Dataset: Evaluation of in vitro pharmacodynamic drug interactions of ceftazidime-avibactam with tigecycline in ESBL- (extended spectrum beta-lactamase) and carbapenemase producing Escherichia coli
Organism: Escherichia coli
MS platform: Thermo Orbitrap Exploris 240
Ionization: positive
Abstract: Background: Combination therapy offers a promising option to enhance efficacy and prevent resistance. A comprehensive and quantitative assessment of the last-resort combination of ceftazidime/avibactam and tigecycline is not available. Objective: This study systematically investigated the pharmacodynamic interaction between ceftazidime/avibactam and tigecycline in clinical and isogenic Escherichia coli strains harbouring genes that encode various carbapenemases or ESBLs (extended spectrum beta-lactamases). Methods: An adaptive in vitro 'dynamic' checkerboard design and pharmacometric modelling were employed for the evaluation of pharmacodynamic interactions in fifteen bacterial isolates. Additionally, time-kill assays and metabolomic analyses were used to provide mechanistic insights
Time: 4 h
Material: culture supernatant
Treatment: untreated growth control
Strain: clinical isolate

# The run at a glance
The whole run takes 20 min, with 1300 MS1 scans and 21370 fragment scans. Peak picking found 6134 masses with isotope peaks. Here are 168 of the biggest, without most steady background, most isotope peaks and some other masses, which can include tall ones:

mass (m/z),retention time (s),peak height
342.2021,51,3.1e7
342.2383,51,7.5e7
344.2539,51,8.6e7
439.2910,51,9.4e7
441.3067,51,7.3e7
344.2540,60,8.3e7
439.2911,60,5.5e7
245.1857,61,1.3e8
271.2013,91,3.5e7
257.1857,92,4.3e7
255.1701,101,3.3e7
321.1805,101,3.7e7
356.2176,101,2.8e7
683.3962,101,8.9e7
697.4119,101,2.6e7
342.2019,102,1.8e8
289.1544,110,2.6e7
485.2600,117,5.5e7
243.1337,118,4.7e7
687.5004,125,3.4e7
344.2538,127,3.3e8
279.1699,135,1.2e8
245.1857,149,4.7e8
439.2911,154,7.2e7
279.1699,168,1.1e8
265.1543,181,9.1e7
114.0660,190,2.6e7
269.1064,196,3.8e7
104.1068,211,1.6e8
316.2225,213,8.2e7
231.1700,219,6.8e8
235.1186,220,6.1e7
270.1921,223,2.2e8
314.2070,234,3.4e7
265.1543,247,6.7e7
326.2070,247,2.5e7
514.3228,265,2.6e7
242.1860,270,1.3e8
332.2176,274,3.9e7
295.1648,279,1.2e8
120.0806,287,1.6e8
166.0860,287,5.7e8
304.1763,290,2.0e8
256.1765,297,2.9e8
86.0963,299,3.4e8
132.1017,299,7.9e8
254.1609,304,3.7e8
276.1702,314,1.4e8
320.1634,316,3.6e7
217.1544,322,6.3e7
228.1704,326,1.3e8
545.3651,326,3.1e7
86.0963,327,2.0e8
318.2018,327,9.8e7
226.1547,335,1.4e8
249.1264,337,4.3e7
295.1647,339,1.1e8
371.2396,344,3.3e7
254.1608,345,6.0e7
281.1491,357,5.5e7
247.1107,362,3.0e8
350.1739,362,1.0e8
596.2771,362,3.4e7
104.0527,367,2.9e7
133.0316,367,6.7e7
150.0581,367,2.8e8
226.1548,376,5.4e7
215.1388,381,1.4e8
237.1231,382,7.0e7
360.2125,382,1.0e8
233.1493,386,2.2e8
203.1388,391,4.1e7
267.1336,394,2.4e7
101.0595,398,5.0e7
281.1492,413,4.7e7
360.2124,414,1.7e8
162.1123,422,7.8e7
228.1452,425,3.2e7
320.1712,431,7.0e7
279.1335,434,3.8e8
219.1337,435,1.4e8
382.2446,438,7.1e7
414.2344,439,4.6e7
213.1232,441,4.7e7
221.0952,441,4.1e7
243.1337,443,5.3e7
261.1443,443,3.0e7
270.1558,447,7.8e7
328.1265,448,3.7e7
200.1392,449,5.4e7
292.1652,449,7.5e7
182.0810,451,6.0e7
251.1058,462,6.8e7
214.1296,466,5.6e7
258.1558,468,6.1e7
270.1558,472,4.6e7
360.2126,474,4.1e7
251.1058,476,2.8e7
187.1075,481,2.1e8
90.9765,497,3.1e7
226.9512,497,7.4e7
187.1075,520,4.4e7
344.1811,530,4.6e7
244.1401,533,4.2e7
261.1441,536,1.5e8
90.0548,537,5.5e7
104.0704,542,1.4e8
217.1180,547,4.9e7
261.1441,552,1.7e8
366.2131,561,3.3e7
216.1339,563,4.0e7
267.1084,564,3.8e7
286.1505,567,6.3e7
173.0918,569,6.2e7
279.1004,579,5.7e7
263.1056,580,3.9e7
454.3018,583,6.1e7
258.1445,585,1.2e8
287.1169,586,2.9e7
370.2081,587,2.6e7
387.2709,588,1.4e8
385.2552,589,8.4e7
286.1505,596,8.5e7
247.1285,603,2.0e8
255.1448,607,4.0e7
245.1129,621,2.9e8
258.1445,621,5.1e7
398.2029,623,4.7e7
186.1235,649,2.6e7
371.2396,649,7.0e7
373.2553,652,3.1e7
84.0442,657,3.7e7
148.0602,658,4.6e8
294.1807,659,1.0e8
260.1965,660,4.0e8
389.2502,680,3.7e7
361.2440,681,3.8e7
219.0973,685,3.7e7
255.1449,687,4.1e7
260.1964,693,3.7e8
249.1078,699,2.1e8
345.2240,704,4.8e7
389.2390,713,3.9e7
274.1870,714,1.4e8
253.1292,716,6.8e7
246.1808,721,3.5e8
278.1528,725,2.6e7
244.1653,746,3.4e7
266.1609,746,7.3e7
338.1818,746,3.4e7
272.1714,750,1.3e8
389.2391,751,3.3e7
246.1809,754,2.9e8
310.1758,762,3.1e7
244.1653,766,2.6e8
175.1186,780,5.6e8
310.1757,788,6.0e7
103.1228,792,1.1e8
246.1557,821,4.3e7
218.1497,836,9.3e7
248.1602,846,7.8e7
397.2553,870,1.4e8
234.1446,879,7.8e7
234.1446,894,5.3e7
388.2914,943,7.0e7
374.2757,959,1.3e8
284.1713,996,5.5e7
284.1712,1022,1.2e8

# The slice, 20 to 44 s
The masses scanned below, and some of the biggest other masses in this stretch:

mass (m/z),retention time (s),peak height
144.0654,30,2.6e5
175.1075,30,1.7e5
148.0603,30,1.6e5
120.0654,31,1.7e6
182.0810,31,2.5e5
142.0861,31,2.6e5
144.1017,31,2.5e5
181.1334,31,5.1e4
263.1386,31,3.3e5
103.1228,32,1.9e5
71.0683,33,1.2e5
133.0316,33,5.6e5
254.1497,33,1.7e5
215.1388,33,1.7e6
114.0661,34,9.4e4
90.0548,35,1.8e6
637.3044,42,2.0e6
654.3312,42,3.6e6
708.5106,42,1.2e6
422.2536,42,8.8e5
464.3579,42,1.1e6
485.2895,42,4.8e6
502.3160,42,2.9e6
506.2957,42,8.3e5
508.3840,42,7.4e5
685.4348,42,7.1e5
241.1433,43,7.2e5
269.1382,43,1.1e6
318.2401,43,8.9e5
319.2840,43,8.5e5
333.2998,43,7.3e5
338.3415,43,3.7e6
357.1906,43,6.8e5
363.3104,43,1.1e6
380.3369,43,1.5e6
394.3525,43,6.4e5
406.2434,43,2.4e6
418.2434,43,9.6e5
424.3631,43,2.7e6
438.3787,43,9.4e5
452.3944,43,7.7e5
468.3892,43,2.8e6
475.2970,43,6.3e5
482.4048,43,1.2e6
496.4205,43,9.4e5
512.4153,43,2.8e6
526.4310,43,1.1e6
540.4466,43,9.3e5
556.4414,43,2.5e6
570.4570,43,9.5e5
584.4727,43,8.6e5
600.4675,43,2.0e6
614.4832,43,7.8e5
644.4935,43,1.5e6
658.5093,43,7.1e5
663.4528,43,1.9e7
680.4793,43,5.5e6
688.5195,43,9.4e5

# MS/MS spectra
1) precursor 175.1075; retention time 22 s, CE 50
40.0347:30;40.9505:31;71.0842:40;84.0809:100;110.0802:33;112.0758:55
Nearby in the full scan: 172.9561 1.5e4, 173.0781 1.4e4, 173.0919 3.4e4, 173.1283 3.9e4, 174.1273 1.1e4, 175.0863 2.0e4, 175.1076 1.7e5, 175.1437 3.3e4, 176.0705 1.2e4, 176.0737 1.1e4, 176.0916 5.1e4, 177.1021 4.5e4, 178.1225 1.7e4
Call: C7H15N2O3+; most likely C7H14N2O3 as [M+H]+. No structure assigned. (p = 0.90). Class: Carboxylic acids and derivatives.
Chance of each structure for C7H14N2O3 [M+H]+: 0.27 N-epsilon-Formyl-L-lysine, NC(CCCCNC=O)C(=O)O; 0.73 not listed
Peak formulas, by exact mass: 112.0758 C6H10NO+ (loss of CH5NO2); 84.0809 C5H10N+ (loss of C2H5NO3)

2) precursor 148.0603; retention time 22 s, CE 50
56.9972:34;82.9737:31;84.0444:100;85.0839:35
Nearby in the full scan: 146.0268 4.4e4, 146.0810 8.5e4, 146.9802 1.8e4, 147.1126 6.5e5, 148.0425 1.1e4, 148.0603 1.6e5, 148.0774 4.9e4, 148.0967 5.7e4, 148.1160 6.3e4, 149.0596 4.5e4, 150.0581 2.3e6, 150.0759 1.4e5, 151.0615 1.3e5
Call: C5H10NO4+; most likely C5H9NO4 as [M+H]+. No structure assigned. (p = 0.83) The spectrum may be mixed.
Chance of each structure for C5H9NO4 [M+H]+: 0.48 glutamic acid, NC(CCC(=O)O)C(=O)O; 0.04 4-Hydroxyglutamate semialdehyde, NC(CC(O)C=O)C(=O)O; 0.48 not listed
Peak formulas, by exact mass: 84.0444 C4H6NO+ (loss of CH2O2 + H2O); 56.9972 C2HO2+ (loss of C3H9NO2)

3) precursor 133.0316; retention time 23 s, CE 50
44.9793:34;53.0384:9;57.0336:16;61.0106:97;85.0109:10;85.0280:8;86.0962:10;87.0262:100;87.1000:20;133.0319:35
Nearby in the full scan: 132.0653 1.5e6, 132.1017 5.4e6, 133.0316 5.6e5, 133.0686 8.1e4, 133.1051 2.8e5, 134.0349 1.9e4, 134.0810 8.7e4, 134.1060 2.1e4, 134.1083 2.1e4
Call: Precursor ion composition C5H9O2S+; no structure assigned.
Peak formulas, by exact mass: 133.0319 C5H9O2S+ (precursor); 87.0262 C4H7S+ (loss of CH2O2); 85.0280 C4H5O2+ (loss of CH4S); 85.0109 C4H5S+ (loss of CH4O2); 61.0106 C2H5S+ (loss of C3H4O2); 57.0336 C3H5O+ (loss of C2H4OS); 53.0384 C4H5+ (loss of CH4O2S); 44.9793 CHS+ (loss of C4H8O2)

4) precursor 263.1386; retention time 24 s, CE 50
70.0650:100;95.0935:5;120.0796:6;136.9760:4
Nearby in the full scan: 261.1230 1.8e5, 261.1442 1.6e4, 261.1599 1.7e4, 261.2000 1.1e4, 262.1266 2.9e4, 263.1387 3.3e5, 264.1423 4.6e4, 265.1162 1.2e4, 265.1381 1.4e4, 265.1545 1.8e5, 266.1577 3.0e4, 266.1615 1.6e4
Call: Best ion formula, uncertain: C14H19N2O3+. (p = 0.80).
Chance of each structure for C14H18N2O3 [M+H]+: 0.42 Prolylyphenylalanine, O=C(O)C(Cc1ccccc1)NC(=O)C1CCCN1; 0.58 not listed
Peak formulas, by exact mass: 70.0650 C4H8N+

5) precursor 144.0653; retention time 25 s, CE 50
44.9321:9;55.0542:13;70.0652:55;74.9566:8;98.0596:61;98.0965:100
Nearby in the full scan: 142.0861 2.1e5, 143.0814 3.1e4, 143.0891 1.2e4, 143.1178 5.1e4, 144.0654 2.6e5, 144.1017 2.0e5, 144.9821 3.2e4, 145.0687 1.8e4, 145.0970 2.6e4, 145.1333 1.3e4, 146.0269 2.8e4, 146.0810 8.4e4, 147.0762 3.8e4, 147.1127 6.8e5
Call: C6H10NO3+; most likely C6H9NO3 as [M+H]+. No structure assigned. (p = 0.75).
Peak formulas, by exact mass: 98.0596 C5H8NO+ (loss of CH2O2); 70.0652 C4H8N+ (loss of C2H2O3); 55.0542 C4H7+ (loss of C2H3NO3)

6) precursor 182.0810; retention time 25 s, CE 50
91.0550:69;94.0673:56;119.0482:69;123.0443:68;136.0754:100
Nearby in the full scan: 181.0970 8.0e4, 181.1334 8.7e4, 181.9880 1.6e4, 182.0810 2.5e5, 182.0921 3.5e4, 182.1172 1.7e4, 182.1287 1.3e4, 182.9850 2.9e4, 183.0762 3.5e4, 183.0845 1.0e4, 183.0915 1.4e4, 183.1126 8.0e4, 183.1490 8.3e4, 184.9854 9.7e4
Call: C9H12NO3+; most likely C9H11NO3 as [M+H]+. No structure assigned. This scan alone may not settle the call. (p = 0.78).
Chance of each structure for C9H11NO3 [M+H]+: 0.39 Tyrosine, NC(Cc1ccc(O)cc1)C(=O)O; 0.03 o-Tyrosine, NC(Cc1ccccc1O)C(=O)O; 0.03 3-Hydroxyphenylalanine, NC(Cc1cccc(O)c1)C(=O)O; 0.55 not listed
Peak formulas, by exact mass: 136.0754 C8H10NO+ (loss of CH2O2); 123.0443 C7H7O2+ (loss of C2H5NO); 119.0482 C8H7O+ (loss of CH5NO2); 91.0550 C7H7+ (loss of C2H5NO3)

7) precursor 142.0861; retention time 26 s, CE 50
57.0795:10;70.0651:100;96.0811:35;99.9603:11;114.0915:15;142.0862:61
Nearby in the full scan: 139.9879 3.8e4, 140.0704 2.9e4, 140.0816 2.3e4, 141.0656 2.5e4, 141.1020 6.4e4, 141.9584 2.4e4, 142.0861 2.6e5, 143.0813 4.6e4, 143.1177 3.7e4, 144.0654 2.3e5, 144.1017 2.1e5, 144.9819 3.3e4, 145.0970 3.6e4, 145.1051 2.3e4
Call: Ion formula C7H12NO2+; adduct and structure open. (p = 1.00).
Chance of each structure for C7H11NO2 [M+H]+: 0.14 CC1OC(=O)C2CCCN12; 0.86 not listed
Peak formulas, by exact mass: 142.0862 C7H12NO2+ (precursor); 114.0915 C6H12NO+ (loss of CO); 96.0811 C6H10N+ (loss of CH2O2); 70.0651 C4H8N+ (loss of C3H4O2)

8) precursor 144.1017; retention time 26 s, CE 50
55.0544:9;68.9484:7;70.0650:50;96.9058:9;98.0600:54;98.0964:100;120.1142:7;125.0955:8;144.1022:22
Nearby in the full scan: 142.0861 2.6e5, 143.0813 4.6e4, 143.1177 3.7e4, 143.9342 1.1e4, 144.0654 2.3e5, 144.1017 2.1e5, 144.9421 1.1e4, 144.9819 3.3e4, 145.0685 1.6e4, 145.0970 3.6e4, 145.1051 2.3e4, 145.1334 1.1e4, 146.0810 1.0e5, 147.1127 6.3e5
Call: Ion formula C7H14NO2+; adduct and structure open. (p = 1.00).
Peak formulas, by exact mass: 144.1022 C7H14NO2+ (precursor); 98.0964 C6H12N+ (loss of CH2O2); 98.0600 C5H8NO+ (loss of C2H6O); 70.0650 C4H8N+ (loss of C3H6O2); 55.0544 C4H7+ (loss of C3H7NO2)

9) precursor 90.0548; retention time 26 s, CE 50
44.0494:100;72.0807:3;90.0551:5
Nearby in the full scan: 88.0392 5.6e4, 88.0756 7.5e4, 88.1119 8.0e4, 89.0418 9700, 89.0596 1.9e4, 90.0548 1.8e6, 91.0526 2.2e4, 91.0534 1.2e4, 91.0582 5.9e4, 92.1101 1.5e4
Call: [M+H]+ of C3H7NO2; best candidate, uncertain: Alanine, CC(N)C(=O)O. (p = 0.51). Class: Carboxylic acids and derivatives.
Chance of each structure for C3H7NO2 [M+H]+: 0.51 Alanine, CC(N)C(=O)O; 0.13 Sarcosine, CNCC(=O)O; 0.36 not listed
Peak formulas, by exact mass: 90.0551 C3H8NO2+ (precursor); 44.0494 C2H6N+ (loss of CH2O2)

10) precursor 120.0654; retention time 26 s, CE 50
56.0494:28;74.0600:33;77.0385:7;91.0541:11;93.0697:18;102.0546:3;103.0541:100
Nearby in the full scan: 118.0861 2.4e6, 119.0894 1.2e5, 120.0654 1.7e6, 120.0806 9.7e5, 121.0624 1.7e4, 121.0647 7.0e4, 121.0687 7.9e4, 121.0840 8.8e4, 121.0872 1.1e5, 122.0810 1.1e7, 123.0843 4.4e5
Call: Ion formula C4H10NO3+; adduct and structure open.

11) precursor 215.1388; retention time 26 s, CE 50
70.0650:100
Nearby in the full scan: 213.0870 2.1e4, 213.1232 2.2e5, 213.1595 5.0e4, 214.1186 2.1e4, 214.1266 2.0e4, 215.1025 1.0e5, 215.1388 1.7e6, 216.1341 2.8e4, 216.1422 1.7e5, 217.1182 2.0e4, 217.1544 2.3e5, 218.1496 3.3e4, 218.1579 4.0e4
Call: C10H19N2O3+; most likely C10H18N2O3 as [M+H]+. No structure assigned. (p = 0.98). Class: Carboxylic acids and derivatives.
Chance of each structure for C10H18N2O3 [M+H]+: 0.17 H-Pro-Val-OH, CC(C)C(NC(=O)C1CCCN1)C(=O)O; 0.83 not listed
Peak formulas, by exact mass: 70.0650 C4H8N+

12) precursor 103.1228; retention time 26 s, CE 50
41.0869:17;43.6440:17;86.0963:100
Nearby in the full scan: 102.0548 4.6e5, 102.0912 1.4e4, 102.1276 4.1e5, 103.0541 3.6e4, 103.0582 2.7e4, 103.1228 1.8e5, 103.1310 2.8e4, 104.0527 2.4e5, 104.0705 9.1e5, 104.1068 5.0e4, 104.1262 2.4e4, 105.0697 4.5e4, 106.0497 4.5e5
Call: C5H15N2+; most likely C5H14N2 as [M+H]+. No structure assigned. (p = 0.89). Class: Organonitrogen compounds. This scan alone may not settle the call.
Chance of each structure for C5H14N2 [M+H]+: 0.22 Cadaverine, NCCCCCN; 0.78 not listed
Peak formulas, by exact mass: 86.0963 C5H12N+ (loss of NH3)

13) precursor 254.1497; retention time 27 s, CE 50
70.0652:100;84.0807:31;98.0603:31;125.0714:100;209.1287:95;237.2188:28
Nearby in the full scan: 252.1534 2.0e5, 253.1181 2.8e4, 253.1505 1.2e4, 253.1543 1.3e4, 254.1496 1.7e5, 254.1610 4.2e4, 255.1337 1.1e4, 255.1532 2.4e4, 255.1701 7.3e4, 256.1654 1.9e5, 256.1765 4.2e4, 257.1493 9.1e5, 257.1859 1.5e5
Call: Best ion formula, uncertain: C12H20N3O3+. (p = 0.54).
Peak formulas, by exact mass: 209.1287 C11H17N2O2+ (loss of CH3NO); 125.0714 C6H9N2O+; 98.0603 C5H8NO+; 84.0807 C5H10N+; 70.0652 C4H8N+

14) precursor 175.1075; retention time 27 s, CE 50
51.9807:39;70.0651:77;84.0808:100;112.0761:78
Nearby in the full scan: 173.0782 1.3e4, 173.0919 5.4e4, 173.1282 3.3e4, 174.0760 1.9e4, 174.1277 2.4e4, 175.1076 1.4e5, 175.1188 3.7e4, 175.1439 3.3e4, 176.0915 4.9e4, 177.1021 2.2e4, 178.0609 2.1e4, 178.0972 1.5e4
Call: C7H15N2O3+; most likely C7H14N2O3 as [M+H]+. No structure assigned. (p = 0.85). Class: Carboxylic acids and derivatives.
Peak formulas, by exact mass: 112.0761 C6H10NO+ (loss of CH5NO2); 84.0808 C5H10N+ (loss of C2H5NO3); 70.0651 C4H8N+

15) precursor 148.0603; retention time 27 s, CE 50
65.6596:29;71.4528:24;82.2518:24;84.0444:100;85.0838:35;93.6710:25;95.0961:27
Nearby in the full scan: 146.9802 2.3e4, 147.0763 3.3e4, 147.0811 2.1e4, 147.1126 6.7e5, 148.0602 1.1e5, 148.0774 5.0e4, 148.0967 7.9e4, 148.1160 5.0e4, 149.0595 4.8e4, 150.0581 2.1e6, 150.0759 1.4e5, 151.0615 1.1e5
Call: C5H10NO4+; most likely C5H9NO4 as [M+H]+. No structure assigned. Much of the strong signal is not assigned to this ion. The spectrum may be mixed.

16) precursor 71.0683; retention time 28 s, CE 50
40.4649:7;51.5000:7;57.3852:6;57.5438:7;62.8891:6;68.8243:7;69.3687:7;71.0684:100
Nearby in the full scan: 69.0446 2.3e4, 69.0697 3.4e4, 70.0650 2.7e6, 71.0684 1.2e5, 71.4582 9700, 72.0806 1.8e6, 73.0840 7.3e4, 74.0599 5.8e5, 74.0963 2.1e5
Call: Ion formula C4H8N+; adduct and structure open. What was isolated is the M+1 isotope of that ion.

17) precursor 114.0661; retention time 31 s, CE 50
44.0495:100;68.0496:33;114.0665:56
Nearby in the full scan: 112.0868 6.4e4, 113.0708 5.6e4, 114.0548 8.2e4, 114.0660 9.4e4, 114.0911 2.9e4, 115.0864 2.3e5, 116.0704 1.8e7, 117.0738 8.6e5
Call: C4H8N3O+; most likely C4H7N3O as [M+H]+. No structure assigned. (p = 0.88) The spectrum may be mixed.
Chance of each structure for C4H7N3O [M+H]+: 0.40 Creatinine, CN1CC(=O)NC1=N; 0.60 not listed
Peak formulas, by exact mass: 114.0665 C4H8N3O+ (precursor); 44.0495 C2H6N+ (loss of C2H2N2O)

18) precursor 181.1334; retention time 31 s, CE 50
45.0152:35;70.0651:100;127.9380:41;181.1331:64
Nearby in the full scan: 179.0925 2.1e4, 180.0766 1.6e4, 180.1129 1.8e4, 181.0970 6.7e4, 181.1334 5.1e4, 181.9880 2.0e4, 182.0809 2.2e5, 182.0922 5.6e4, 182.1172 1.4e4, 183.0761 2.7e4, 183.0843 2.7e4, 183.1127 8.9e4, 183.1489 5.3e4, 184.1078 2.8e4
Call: C10H17N2O+; most likely C10H16N2O as [M+H]+. No structure assigned. (p = 0.79) The spectrum may be mixed.
Peak formulas, by exact mass: 181.1331 C10H17N2O+ (precursor); 70.0651 C4H8N+

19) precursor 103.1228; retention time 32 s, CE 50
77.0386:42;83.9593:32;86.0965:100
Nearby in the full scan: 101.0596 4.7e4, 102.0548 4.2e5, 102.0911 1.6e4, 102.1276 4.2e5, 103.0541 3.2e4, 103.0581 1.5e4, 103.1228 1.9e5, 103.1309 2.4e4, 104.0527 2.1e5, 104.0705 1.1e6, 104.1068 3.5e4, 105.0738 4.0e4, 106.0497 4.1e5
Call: C5H15N2+; most likely C5H14N2 as [M+H]+. No structure assigned. (p = 0.85). Class: Organonitrogen compounds.
Peak formulas, by exact mass: 86.0965 C5H12N+ (loss of NH3)

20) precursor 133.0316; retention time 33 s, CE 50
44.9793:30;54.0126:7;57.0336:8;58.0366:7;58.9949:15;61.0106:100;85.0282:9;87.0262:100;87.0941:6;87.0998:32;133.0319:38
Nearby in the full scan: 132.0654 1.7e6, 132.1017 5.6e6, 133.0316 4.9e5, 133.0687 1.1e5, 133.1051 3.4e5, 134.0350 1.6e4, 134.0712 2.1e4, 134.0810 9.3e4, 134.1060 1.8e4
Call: C5H9O2S+; most likely C5H8O2S as [M+H]+. No structure assigned. (p = 0.72) The spectrum may be mixed.
Chance of each structure for C5H8O2S [M+H]+: 0.19 3-methylsulfanyloxolan-2-one, CSC1CCOC1=O; 0.81 not listed
Peak formulas, by exact mass: 133.0319 C5H9O2S+ (precursor); 87.0262 C4H7S+ (loss of CH2O2); 85.0282 C4H5O2+ (loss of CH4S); 61.0106 C2H5S+ (loss of C3H4O2); 58.9949 C2H3S+ (loss of C3H6O2); 57.0336 C3H5O+ (loss of C2H4OS); 44.9793 CHS+ (loss of C4H8O2)

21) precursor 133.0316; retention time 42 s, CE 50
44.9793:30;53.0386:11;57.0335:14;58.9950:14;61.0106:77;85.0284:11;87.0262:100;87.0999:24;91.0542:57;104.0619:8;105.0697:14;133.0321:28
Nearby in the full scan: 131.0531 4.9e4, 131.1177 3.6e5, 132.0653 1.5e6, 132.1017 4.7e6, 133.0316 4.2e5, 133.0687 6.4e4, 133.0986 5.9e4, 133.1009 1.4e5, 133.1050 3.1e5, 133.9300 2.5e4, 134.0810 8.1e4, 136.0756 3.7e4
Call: C5H9O2S+; most likely C5H8O2S as [M+H]+. No structure assigned. (p = 0.70) The spectrum may be mixed.
Chance of each structure for C5H8O2S [M+H]+: 0.18 3-methylsulfanyloxolan-2-one, CSC1CCOC1=O; 0.82 not listed
Peak formulas, by exact mass: 133.0321 C5H9O2S+ (precursor); 87.0262 C4H7S+ (loss of CH2O2); 85.0284 C4H5O2+ (loss of CH4S); 61.0106 C2H5S+ (loss of C3H4O2); 58.9950 C2H3S+ (loss of C3H6O2); 57.0335 C3H5O+ (loss of C2H4OS); 53.0386 C4H5+ (loss of CH4O2S); 44.9793 CHS+ (loss of C4H8O2)

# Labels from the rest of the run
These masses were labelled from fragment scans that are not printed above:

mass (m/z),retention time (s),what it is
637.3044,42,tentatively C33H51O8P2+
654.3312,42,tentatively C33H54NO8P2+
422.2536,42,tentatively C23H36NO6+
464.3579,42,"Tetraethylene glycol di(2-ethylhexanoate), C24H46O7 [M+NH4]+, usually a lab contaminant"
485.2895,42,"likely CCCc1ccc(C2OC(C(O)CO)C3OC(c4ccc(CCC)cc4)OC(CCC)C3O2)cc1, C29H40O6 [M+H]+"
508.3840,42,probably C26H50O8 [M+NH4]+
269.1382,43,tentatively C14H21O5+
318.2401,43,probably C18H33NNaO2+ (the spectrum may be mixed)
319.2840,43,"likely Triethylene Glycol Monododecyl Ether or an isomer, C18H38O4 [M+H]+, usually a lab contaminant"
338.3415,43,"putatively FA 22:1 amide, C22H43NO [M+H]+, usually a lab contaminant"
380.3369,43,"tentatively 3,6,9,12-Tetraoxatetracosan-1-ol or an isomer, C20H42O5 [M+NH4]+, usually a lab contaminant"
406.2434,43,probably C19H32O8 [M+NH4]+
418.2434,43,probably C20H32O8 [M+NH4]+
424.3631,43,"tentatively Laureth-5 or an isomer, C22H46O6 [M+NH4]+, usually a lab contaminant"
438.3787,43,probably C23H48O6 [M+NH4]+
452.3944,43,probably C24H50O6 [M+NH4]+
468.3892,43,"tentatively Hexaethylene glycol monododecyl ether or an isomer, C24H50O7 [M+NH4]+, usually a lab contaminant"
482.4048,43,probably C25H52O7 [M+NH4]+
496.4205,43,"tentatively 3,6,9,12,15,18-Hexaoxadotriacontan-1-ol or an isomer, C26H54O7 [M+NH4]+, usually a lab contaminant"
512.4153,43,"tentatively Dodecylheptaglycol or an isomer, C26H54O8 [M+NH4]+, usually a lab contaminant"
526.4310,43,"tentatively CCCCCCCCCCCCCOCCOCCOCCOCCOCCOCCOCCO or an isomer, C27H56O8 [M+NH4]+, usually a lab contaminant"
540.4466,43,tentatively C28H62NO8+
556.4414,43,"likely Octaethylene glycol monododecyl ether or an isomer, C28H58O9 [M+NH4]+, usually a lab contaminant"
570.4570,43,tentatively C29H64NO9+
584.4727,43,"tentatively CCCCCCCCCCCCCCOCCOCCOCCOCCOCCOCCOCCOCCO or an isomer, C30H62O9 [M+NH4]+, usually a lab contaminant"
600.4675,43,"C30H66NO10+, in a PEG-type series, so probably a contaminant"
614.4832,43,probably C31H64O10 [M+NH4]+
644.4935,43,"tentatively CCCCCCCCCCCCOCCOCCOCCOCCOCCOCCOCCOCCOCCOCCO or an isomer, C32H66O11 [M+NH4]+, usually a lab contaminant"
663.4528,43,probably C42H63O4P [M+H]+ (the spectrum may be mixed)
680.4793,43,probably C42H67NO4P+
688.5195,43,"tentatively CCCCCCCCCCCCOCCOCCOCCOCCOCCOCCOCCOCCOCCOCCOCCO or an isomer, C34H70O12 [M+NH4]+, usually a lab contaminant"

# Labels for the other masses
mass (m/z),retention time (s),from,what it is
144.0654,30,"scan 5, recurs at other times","probably C6H9NO3 [M+H]+ (perhaps background, or a peak's tail)"
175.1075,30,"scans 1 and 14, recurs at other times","probably C7H14N2O3 [M+H]+ (perhaps background, or a peak's tail)"
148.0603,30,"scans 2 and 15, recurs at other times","probably C5H9NO4 [M+H]+ (the spectrum may be mixed) (perhaps background, or a peak's tail)"
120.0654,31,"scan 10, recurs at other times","probably C4H10NO3+ (perhaps background, or a peak's tail)"
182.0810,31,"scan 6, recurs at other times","probably C9H11NO3 [M+H]+ (perhaps background, or a peak's tail)"
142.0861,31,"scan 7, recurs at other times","C7H12NO2+ (perhaps background, or a peak's tail)"
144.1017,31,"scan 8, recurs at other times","C7H14NO2+ (perhaps background, or a peak's tail)"
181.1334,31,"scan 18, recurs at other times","probably C10H16N2O [M+H]+ (the spectrum may be mixed) (perhaps background, or a peak's tail)"
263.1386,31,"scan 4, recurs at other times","tentatively C14H19N2O3+ (perhaps background, or a peak's tail)"
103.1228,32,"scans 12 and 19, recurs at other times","probably C5H14N2 [M+H]+ (perhaps background, or a peak's tail)"
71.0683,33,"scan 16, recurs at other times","perhaps an isotope peak of C4H8N+ (perhaps background, or a peak's tail)"
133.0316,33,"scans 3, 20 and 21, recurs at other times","probably C5H8O2S [M+H]+ (the spectrum may be mixed) (perhaps background, or a peak's tail)"
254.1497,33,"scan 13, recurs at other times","tentatively C12H20N3O3+ (perhaps background, or a peak's tail)"
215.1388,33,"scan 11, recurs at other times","probably C10H18N2O3 [M+H]+ (perhaps background, or a peak's tail)"
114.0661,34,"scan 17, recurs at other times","probably C4H7N3O [M+H]+ (the spectrum may be mixed) (perhaps background, or a peak's tail)"
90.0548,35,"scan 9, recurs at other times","tentatively Alanine, C3H7NO2 [M+H]+ (perhaps background, or a peak's tail)"
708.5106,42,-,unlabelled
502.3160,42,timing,probably [M+NH4]+ of the molecule that gives 485.2895 (C29H40O6)
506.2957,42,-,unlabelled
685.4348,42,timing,probably [M+Na]+ of the molecule that gives 663.4528 (C42H63O4P)
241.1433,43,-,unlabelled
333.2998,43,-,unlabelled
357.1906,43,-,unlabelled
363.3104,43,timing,"probably [M+H]+ of the molecule that gives 380.3369 (tentatively 3,6,9,12-Tetraoxatetracosan-1-ol or an isomer), usually a lab contaminant"
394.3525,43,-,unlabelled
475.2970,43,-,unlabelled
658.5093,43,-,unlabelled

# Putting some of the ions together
- At 42 s, 2 masses probably come from one molecule, likely CCCc1ccc(C2OC(C(O)CO)C3OC(c4ccc(CCC)cc4)OC(CCC)C3O2)cc1 (C29H40O6): 485.2895 [M+H]+ and 502.3160 [M+NH4]+.
- At 43 s, 2 masses probably come from one molecule, tentatively 3,6,9,12-Tetraoxatetracosan-1-ol or an isomer (C20H42O5), usually a lab contaminant: 380.3369 [M+NH4]+ and 363.3104 [M+H]+.
- At 43 s, 2 masses probably come from one molecule, C42H63O4P: 663.4528 [M+H]+ and 685.4348 [M+Na]+.